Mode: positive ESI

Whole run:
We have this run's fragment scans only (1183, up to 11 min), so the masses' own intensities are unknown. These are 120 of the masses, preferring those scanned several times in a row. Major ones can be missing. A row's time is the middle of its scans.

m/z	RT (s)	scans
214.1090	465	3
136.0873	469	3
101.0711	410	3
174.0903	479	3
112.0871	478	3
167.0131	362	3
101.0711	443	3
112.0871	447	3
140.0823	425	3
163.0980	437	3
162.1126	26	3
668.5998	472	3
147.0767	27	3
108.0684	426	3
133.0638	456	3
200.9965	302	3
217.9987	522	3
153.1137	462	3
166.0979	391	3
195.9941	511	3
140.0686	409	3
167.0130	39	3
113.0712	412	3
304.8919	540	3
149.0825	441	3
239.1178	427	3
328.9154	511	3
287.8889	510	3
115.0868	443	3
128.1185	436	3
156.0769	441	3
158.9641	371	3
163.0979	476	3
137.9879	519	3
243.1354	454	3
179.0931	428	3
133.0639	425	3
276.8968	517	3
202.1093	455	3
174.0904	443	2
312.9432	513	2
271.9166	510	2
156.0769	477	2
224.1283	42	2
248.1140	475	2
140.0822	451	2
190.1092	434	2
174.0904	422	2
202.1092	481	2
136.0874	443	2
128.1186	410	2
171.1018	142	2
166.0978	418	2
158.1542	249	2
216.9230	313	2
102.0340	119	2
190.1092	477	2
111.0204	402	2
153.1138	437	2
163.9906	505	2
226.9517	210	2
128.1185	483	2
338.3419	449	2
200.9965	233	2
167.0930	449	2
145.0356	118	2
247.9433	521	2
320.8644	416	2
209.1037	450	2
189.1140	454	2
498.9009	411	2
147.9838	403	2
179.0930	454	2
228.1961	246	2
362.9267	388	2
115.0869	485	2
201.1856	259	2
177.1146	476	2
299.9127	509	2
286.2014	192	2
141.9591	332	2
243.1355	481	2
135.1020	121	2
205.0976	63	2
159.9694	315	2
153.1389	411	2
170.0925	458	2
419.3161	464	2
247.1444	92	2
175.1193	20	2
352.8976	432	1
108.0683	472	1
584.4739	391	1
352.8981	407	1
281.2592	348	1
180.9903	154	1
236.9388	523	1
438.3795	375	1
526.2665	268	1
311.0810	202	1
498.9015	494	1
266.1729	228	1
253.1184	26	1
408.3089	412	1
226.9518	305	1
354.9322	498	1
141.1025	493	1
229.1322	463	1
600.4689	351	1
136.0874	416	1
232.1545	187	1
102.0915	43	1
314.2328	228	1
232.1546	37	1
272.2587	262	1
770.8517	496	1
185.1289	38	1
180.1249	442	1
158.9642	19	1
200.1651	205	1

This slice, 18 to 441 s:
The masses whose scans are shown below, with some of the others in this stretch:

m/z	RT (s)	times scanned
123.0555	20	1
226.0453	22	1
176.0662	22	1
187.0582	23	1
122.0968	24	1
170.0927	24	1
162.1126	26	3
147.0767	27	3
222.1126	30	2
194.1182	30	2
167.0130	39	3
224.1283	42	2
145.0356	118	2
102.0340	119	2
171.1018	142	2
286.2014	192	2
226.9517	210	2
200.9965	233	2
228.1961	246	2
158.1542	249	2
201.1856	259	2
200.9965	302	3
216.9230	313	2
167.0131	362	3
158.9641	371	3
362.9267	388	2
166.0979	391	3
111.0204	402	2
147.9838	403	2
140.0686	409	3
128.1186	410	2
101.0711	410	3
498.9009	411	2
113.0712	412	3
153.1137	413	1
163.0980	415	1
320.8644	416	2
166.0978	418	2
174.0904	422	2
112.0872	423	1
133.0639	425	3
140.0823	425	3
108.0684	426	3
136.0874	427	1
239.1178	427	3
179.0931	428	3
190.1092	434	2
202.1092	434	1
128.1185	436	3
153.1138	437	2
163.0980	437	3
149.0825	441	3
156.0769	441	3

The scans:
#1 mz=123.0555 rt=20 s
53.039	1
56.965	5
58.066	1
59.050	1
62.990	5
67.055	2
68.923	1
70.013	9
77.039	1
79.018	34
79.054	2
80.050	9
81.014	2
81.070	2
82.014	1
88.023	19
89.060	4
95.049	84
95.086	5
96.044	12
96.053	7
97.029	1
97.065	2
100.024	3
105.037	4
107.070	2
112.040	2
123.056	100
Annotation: The ion is C6H7N2O+.

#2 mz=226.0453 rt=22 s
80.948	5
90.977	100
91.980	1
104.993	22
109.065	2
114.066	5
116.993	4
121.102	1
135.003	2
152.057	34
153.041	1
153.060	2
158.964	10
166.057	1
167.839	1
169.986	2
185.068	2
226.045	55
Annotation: Likely inorganic or metal-containing ion. A better scan would help confirm this. Estimated probability 0.78.

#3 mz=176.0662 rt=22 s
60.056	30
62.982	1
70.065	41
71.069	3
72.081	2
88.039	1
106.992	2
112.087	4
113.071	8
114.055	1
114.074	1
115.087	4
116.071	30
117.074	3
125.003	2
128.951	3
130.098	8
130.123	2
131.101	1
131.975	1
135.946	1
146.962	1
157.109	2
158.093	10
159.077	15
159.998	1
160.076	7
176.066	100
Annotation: The ion is C5H10N3O4+. A better scan would help confirm this.

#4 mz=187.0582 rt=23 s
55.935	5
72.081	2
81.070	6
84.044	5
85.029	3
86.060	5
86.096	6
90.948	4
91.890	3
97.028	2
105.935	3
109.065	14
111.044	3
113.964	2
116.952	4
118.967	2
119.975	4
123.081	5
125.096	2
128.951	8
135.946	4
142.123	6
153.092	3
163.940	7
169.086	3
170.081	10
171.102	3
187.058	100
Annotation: By mass alone: 84.044 C4H6NO+. Commonly read as 84.044 (glutamate or glutamine fragment), though other structures fit.

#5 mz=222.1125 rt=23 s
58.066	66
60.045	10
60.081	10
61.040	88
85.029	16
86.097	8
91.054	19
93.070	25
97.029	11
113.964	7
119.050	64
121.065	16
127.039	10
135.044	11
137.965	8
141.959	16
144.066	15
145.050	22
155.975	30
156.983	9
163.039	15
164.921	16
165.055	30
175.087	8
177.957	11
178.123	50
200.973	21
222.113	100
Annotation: Mass differences fit CO2 to 178.123, C3H9N to 163.039, C6H6 to 144.066, C5H7NO3 to 93.070. By mass alone: 144.066 C6H10NO3+, 127.039 C6H7O3+, 121.065 C8H9O+, 97.029 C5H5O2+, 93.070 C7H9+, 91.054 C7H7+, 86.097 C5H12N+, 85.029 C4H5O2+, 60.081 C3H10N+, 60.045 C2H6NO+, 58.066 C3H8N+. Commonly read as 91.054 (benzyl or tropylium), 85.029 (the acylcarnitine marker), though other structures fit.

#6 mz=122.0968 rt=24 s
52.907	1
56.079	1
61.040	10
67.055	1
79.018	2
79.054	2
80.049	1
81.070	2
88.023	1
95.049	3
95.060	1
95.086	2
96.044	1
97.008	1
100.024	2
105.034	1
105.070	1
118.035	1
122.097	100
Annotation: Best ion formula, uncertain: C8H12N+. A better scan would help confirm this.

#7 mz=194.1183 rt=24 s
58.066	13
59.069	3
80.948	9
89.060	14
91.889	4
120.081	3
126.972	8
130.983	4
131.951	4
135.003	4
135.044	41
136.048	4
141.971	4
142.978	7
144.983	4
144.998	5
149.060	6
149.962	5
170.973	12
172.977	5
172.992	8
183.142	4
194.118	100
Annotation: Best ion formula, uncertain: C11H16NO2+.

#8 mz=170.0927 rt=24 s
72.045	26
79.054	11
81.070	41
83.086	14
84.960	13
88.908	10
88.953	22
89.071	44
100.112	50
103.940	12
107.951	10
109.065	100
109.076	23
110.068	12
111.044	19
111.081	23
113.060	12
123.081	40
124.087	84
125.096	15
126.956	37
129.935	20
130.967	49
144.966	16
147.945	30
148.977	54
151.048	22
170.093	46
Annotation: Likely formula C7H11N3O2 ([M+H]+, ion C7H12N3O2+).

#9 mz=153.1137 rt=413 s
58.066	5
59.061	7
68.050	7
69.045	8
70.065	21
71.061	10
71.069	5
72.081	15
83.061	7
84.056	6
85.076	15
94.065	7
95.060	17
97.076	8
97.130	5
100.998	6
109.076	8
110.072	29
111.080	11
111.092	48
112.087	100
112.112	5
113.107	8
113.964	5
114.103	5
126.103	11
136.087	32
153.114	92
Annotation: The ion is C7H13N4+. Estimated probability 1.00.
Assigned peaks:
- 58.066 C3H8N+ (C4H5N3 lost)
- 59.061 C2H7N2+ (C5H6N2 lost)
- 68.050 C4H6N+ (C3H7N3 lost)
- 69.045 C3H5N2+ (C4H8N2 lost)
- 70.065 C4H8N+ (C3H5N3 lost)
- 71.061 C3H7N2+ (C4H6N2 lost)
- 72.081 C4H10N+ (C3H3N3 lost)
- 83.061 C4H7N2+ (C3H6N2 lost)
- 84.056 C3H6N3+ (C4H7N lost)
- 85.076 C4H9N2+ (C3H4N2 lost)
- 94.065 C6H8N+ (CH5N3 lost)
- 95.060 C5H7N2+ (C2H6N2 lost)
- 97.076 C5H9N2+ (C2H4N2 lost)
- 109.076 C6H9N2+ (CH4N2 lost)
- 110.072 C5H8N3+ (C2H5N lost)
- 111.092 C6H11N2+ (CH2N2 lost)
- 112.087 C5H10N3+ (C2H3N lost)
- 113.107 C6H13N2+ (CN2 lost)
- 114.103 C5H12N3+ (C2HN lost)
- 126.103 C6H12N3+ (HCN lost)
- 136.087 C7H10N3+ (NH3 lost)
- 153.114 precursor

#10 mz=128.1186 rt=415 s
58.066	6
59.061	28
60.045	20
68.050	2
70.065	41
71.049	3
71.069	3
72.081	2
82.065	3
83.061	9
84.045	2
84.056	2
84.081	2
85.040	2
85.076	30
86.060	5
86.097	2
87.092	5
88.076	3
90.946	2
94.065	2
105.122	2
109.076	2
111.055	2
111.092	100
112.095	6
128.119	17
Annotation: The ion is C6H14N3+. Estimated probability 1.00.
Candidates for C6H13N3 [M+H]+, with the chance of each:
- 2-(2-methyl-4,5-dihydroimidazol-1-yl)ethanamine, CC1=NCCN1CCN, p=0.10
- something else, p=0.90
Assigned peaks:
- 58.066 C3H8N+ (C3H6N2 lost)
- 59.061 C2H7N2+ (C4H7N lost)
- 70.065 C4H8N+ (C2H6N2 lost)
- 83.061 C4H7N2+ (C2H7N lost)
- 85.076 C4H9N2+ (C2H5N lost)
- 87.092 C4H11N2+ (C2H3N lost)
- 111.092 C6H11N2+ (NH3 lost)
- 128.119 precursor

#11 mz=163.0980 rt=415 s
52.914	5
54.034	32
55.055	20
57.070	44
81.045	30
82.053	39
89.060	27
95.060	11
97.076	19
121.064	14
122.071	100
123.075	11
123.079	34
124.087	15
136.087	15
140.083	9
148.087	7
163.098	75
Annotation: The ion is C8H11N4+. Estimated probability 1.00.
Assigned peaks:
- 54.034 C3H4N+ (C5H7N3 lost)
- 55.055 C4H7+ (C4H4N4 lost)
- 57.070 C4H9+ (C4H2N4 lost)
- 81.045 C4H5N2+ (C4H6N2 lost)
- 95.060 C5H7N2+ (C3H4N2 lost)
- 97.076 C5H9N2+ (C3H2N2 lost)
- 121.064 C6H7N3+•
- 122.071 C6H8N3+ (C2H3N lost)
- 123.079 C6H9N3+•
- 124.087 C6H10N3+ (C2HN lost)
- 136.087 C7H10N3+ (HCN lost)
- 163.098 precursor

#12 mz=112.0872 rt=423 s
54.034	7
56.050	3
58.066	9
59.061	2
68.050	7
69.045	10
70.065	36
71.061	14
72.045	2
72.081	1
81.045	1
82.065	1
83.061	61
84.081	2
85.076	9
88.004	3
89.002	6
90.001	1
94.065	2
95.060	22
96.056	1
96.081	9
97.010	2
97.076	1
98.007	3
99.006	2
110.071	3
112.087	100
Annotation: The ion is C5H10N3+. Estimated probability 1.00.
Assigned peaks:
- 54.034 C3H4N+ (C2H6N2 lost)
- 56.050 C3H6N+ (C2H4N2 lost)
- 58.066 C3H8N+ (C2H2N2 lost)
- 68.050 C4H6N+ (CH4N2 lost)
- 69.045 C3H5N2+ (C2H5N lost)
- 70.065 C4H8N+ (CH2N2 lost)
- 71.061 C3H7N2+ (C2H3N lost)
- 83.061 C4H7N2+ (CH3N lost)
- 85.076 C4H9N2+ (HCN lost)
- 95.060 C5H7N2+ (NH3 lost)
- 112.087 precursor

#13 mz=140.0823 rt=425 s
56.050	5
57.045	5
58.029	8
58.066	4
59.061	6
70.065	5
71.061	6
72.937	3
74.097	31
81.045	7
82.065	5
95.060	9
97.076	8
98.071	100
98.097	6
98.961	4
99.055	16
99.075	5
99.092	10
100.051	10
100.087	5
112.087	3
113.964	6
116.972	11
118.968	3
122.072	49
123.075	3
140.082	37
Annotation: Likely formula C6H9N3O ([M+H]+, ion C6H10N3O+). Estimated probability 0.91.
Assigned peaks:
- 56.050 C3H6N+ (C3H4N2O lost)
- 57.045 C2H5N2+ (C4H5NO lost)
- 58.029 C2H4NO+ (C4H6N2 lost)
- 59.061 C2H7N2+ (C4H3NO lost)
- 70.065 C4H8N+ (C2H2N2O lost)
- 71.061 C3H7N2+ (C3H3NO lost)
- 81.045 C4H5N2+ (C2H5NO lost)
- 82.065 C5H8N+ (CH2N2O lost)
- 95.060 C5H7N2+ (CH3NO lost)
- 97.076 C5H9N2+ (HNCO lost)
- 98.071 C4H8N3+ (C2H2O lost)
- 99.055 C4H7N2O+ (C2H3N lost)
- 100.051 C3H6N3O+ (C3H4 lost)
- 122.072 C6H8N3+ (H2O lost)
- 140.082 precursor

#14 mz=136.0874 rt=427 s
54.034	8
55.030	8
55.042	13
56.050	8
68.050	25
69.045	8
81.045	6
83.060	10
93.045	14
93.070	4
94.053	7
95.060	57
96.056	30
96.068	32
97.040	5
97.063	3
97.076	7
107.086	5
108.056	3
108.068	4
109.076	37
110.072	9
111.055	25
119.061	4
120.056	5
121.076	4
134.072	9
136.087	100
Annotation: The ion is C7H10N3+. Estimated probability 0.94.
Assigned peaks:
- 54.034 C3H4N+ (C4H6N2 lost)
- 55.030 C2H3N2+ (C5H7N lost)
- 56.050 C3H6N+ (C4H4N2 lost)
- 68.050 C4H6N+ (C3H4N2 lost)
- 69.045 C3H5N2+ (C4H5N lost)
- 81.045 C4H5N2+ (C3H5N lost)
- 83.060 C4H7N2+ (C3H3N lost)
- 93.045 C5H5N2+ (C2H5N lost)
- 94.053 C5H6N2+•
- 95.060 C5H7N2+ (C2H3N lost)
- 96.056 C4H6N3+ (C3H4 lost)
- 97.076 C5H9N2+ (C2HN lost)
- 108.056 C5H6N3+ (C2H4 lost)
- 109.076 C6H9N2+ (HCN lost)
- 110.072 C5H8N3+ (C2H2 lost)
- 119.061 C7H7N2+ (NH3 lost)
- 120.056 C6H6N3+ (CH4 lost)
- 136.087 precursor

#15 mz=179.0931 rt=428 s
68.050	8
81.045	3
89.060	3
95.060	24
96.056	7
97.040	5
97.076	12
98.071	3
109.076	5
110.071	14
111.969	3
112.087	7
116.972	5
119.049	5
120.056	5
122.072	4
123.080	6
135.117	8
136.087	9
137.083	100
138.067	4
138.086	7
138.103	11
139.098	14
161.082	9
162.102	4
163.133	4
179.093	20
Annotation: The ion is C8H11N4O+. Estimated probability 0.96.
Assigned peaks:
- 68.050 C4H6N+ (C4H5N3O lost)
- 95.060 C5H7N2+ (C3H4N2O lost)
- 96.056 C4H6N3+ (C4H5NO lost)
- 97.040 C4H5N2O+ (C4H6N2 lost)
- 97.076 C5H9N2+ (C3H2N2O lost)
- 109.076 C6H9N2+ (C2H2N2O lost)
- 110.071 C5H8N3+ (C3H3NO lost)
- 112.087 C5H10N3+ (C3HNO lost)
- 120.056 C6H6N3+ (C2H5NO lost)
- 136.087 C7H10N3+ (HNCO lost)
- 137.083 C6H9N4+ (C2H2O lost)
- 138.067 C6H8N3O+ (C2H3N lost)
- 161.082 C8H9N4+ (H2O lost)
- 179.093 precursor

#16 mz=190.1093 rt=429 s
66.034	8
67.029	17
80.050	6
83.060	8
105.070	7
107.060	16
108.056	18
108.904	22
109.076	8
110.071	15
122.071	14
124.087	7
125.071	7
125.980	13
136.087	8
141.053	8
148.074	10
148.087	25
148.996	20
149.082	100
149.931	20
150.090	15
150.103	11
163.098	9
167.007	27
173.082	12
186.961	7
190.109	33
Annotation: Best ion formula, uncertain: C9H12N5+. Estimated probability 0.66.
Assigned peaks:
- 66.034 C4H4N+ (C5H8N4 lost)
- 67.029 C3H3N2+ (C6H9N3 lost)
- 80.050 C5H6N+ (C4H6N4 lost)
- 83.060 C4H7N2+ (C5H5N3 lost)
- 107.060 C6H7N2+ (C3H5N3 lost)
- 108.056 C5H6N3+ (C4H6N2 lost)
- 109.076 C6H9N2+ (C3H3N3 lost)
- 110.071 C5H8N3+ (C4H4N2 lost)
- 122.071 C6H8N3+ (C3H4N2 lost)
- 124.087 C6H10N3+ (C3H2N2 lost)
- 136.087 C7H10N3+ (C2H2N2 lost)
- 148.074 C7H8N4+•
- 148.087 C8H10N3+ (CH2N2 lost)
- 149.082 C7H9N4+ (C2H3N lost)
- 150.090 C7H10N4+•
- 150.103 C8H12N3+ (CN2 lost)
- 163.098 C8H11N4+ (HCN lost)
- 173.082 C9H9N4+ (NH3 lost)
- 190.109 precursor

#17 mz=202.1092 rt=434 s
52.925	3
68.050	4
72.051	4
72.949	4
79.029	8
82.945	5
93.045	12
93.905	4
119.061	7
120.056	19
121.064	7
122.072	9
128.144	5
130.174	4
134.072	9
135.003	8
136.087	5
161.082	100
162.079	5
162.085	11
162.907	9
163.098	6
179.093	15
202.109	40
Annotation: The ion is C10H12N5+. Estimated probability 0.99.
Assigned peaks:
- 79.029 C4H3N2+ (C6H9N3 lost)
- 93.045 C5H5N2+ (C5H7N3 lost)
- 119.061 C7H7N2+ (C3H5N3 lost)
- 120.056 C6H6N3+ (C4H6N2 lost)
- 122.072 C6H8N3+ (C4H4N2 lost)
- 134.072 C7H8N3+ (C3H4N2 lost)
- 136.087 C7H10N3+ (C3H2N2 lost)
- 161.082 C8H9N4+ (C2H3N lost)
- 163.098 C8H11N4+ (C2HN lost)
- 202.109 precursor

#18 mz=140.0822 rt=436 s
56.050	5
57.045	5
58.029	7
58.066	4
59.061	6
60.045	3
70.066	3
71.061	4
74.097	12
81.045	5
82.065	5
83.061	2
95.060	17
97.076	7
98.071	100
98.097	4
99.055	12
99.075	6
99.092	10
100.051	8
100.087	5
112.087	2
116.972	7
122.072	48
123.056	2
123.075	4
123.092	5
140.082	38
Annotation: The ion is C6H10N3O+. Estimated probability 0.97.
Assigned peaks:
- 56.050 C3H6N+ (C3H4N2O lost)
- 57.045 C2H5N2+ (C4H5NO lost)
- 58.029 C2H4NO+ (C4H6N2 lost)
- 59.061 C2H7N2+ (C4H3NO lost)
- 71.061 C3H7N2+ (C3H3NO lost)
- 81.045 C4H5N2+ (C2H5NO lost)
- 82.065 C5H8N+ (CH2N2O lost)
- 95.060 C5H7N2+ (CH3NO lost)
- 97.076 C5H9N2+ (HNCO lost)
- 98.071 C4H8N3+ (C2H2O lost)
- 99.055 C4H7N2O+ (C2H3N lost)
- 100.051 C3H6N3O+ (C3H4 lost)
- 122.072 C6H8N3+ (H2O lost)
- 140.082 precursor

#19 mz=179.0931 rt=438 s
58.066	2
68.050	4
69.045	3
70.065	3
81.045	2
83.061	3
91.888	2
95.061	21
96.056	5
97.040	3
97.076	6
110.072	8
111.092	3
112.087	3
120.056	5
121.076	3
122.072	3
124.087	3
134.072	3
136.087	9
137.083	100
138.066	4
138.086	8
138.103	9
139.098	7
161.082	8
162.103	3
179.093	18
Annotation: The ion is C8H11N4O+. Estimated probability 0.96.
Assigned peaks:
- 68.050 C4H6N+ (C4H5N3O lost)
- 95.061 C5H7N2+ (C3H4N2O lost)
- 96.056 C4H6N3+ (C4H5NO lost)
- 97.076 C5H9N2+ (C3H2N2O lost)
- 110.072 C5H8N3+ (C3H3NO lost)
- 120.056 C6H6N3+ (C2H5NO lost)
- 136.087 C7H10N3+ (HNCO lost)
- 137.083 C6H9N4+ (C2H2O lost)
- 138.066 C6H8N3O+ (C2H3N lost)
- 161.082 C8H9N4+ (H2O lost)
- 179.093 precursor

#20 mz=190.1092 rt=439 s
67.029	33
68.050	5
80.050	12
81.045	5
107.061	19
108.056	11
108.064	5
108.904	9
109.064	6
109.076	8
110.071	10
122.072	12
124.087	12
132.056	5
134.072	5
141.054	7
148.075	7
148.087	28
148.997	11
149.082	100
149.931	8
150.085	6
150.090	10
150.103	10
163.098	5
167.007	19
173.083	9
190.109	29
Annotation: The ion is C9H12N5+. Estimated probability 0.99.
Assigned peaks:
- 67.029 C3H3N2+ (C6H9N3 lost)
- 68.050 C4H6N+ (C5H6N4 lost)
- 80.050 C5H6N+ (C4H6N4 lost)
- 81.045 C4H5N2+ (C5H7N3 lost)
- 107.061 C6H7N2+ (C3H5N3 lost)
- 108.056 C5H6N3+ (C4H6N2 lost)
- 109.076 C6H9N2+ (C3H3N3 lost)
- 110.071 C5H8N3+ (C4H4N2 lost)
- 122.072 C6H8N3+ (C3H4N2 lost)
- 124.087 C6H10N3+ (C3H2N2 lost)
- 132.056 C7H6N3+ (C2H6N2 lost)
- 134.072 C7H8N3+ (C2H4N2 lost)
- 148.087 C8H10N3+ (CH2N2 lost)
- 149.082 C7H9N4+ (C2H3N lost)
- 150.103 C8H12N3+ (CN2 lost)
- 163.098 C8H11N4+ (HCN lost)
- 173.083 C9H9N4+ (NH3 lost)
- 190.109 precursor

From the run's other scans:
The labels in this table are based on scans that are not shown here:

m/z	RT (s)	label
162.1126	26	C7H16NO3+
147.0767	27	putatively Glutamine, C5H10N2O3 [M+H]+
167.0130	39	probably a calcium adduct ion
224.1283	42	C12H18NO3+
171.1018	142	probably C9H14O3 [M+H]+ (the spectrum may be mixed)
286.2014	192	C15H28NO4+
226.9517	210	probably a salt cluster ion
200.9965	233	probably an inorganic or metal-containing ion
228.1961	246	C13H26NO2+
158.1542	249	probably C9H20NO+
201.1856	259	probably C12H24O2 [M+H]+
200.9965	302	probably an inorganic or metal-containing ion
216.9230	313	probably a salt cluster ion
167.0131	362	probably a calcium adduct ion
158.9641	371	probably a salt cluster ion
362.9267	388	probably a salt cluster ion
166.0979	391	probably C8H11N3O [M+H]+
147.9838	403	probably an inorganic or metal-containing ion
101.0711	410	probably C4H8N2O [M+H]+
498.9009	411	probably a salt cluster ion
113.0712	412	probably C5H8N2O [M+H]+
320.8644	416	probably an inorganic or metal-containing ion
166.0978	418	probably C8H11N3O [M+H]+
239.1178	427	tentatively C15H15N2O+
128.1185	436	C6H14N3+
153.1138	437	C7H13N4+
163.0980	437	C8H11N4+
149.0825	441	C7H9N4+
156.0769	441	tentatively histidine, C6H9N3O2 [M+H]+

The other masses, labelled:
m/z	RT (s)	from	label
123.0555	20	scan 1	probably C6H7N2O+
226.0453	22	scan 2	probably an inorganic or metal-containing ion
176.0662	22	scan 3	probably C5H10N3O4+
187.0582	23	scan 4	no label
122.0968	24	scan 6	tentatively C8H12N+
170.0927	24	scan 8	probably C7H11N3O2 [M+H]+
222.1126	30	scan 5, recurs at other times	no label (perhaps background, or a peak's tail)
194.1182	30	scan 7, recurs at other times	tentatively C11H16NO2+ (perhaps background, or a peak's tail)
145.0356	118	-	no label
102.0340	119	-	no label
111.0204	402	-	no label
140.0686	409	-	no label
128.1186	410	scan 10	C6H14N3+
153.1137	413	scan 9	C7H13N4+
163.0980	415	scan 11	C8H11N4+
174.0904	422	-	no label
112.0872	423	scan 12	C5H10N3+
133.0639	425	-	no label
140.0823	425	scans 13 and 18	probably C6H9N3O [M+H]+
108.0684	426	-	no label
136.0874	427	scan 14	C7H10N3+
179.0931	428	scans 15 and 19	C8H11N4O+
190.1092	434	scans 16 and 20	tentatively C9H12N5+
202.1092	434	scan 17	C10H12N5+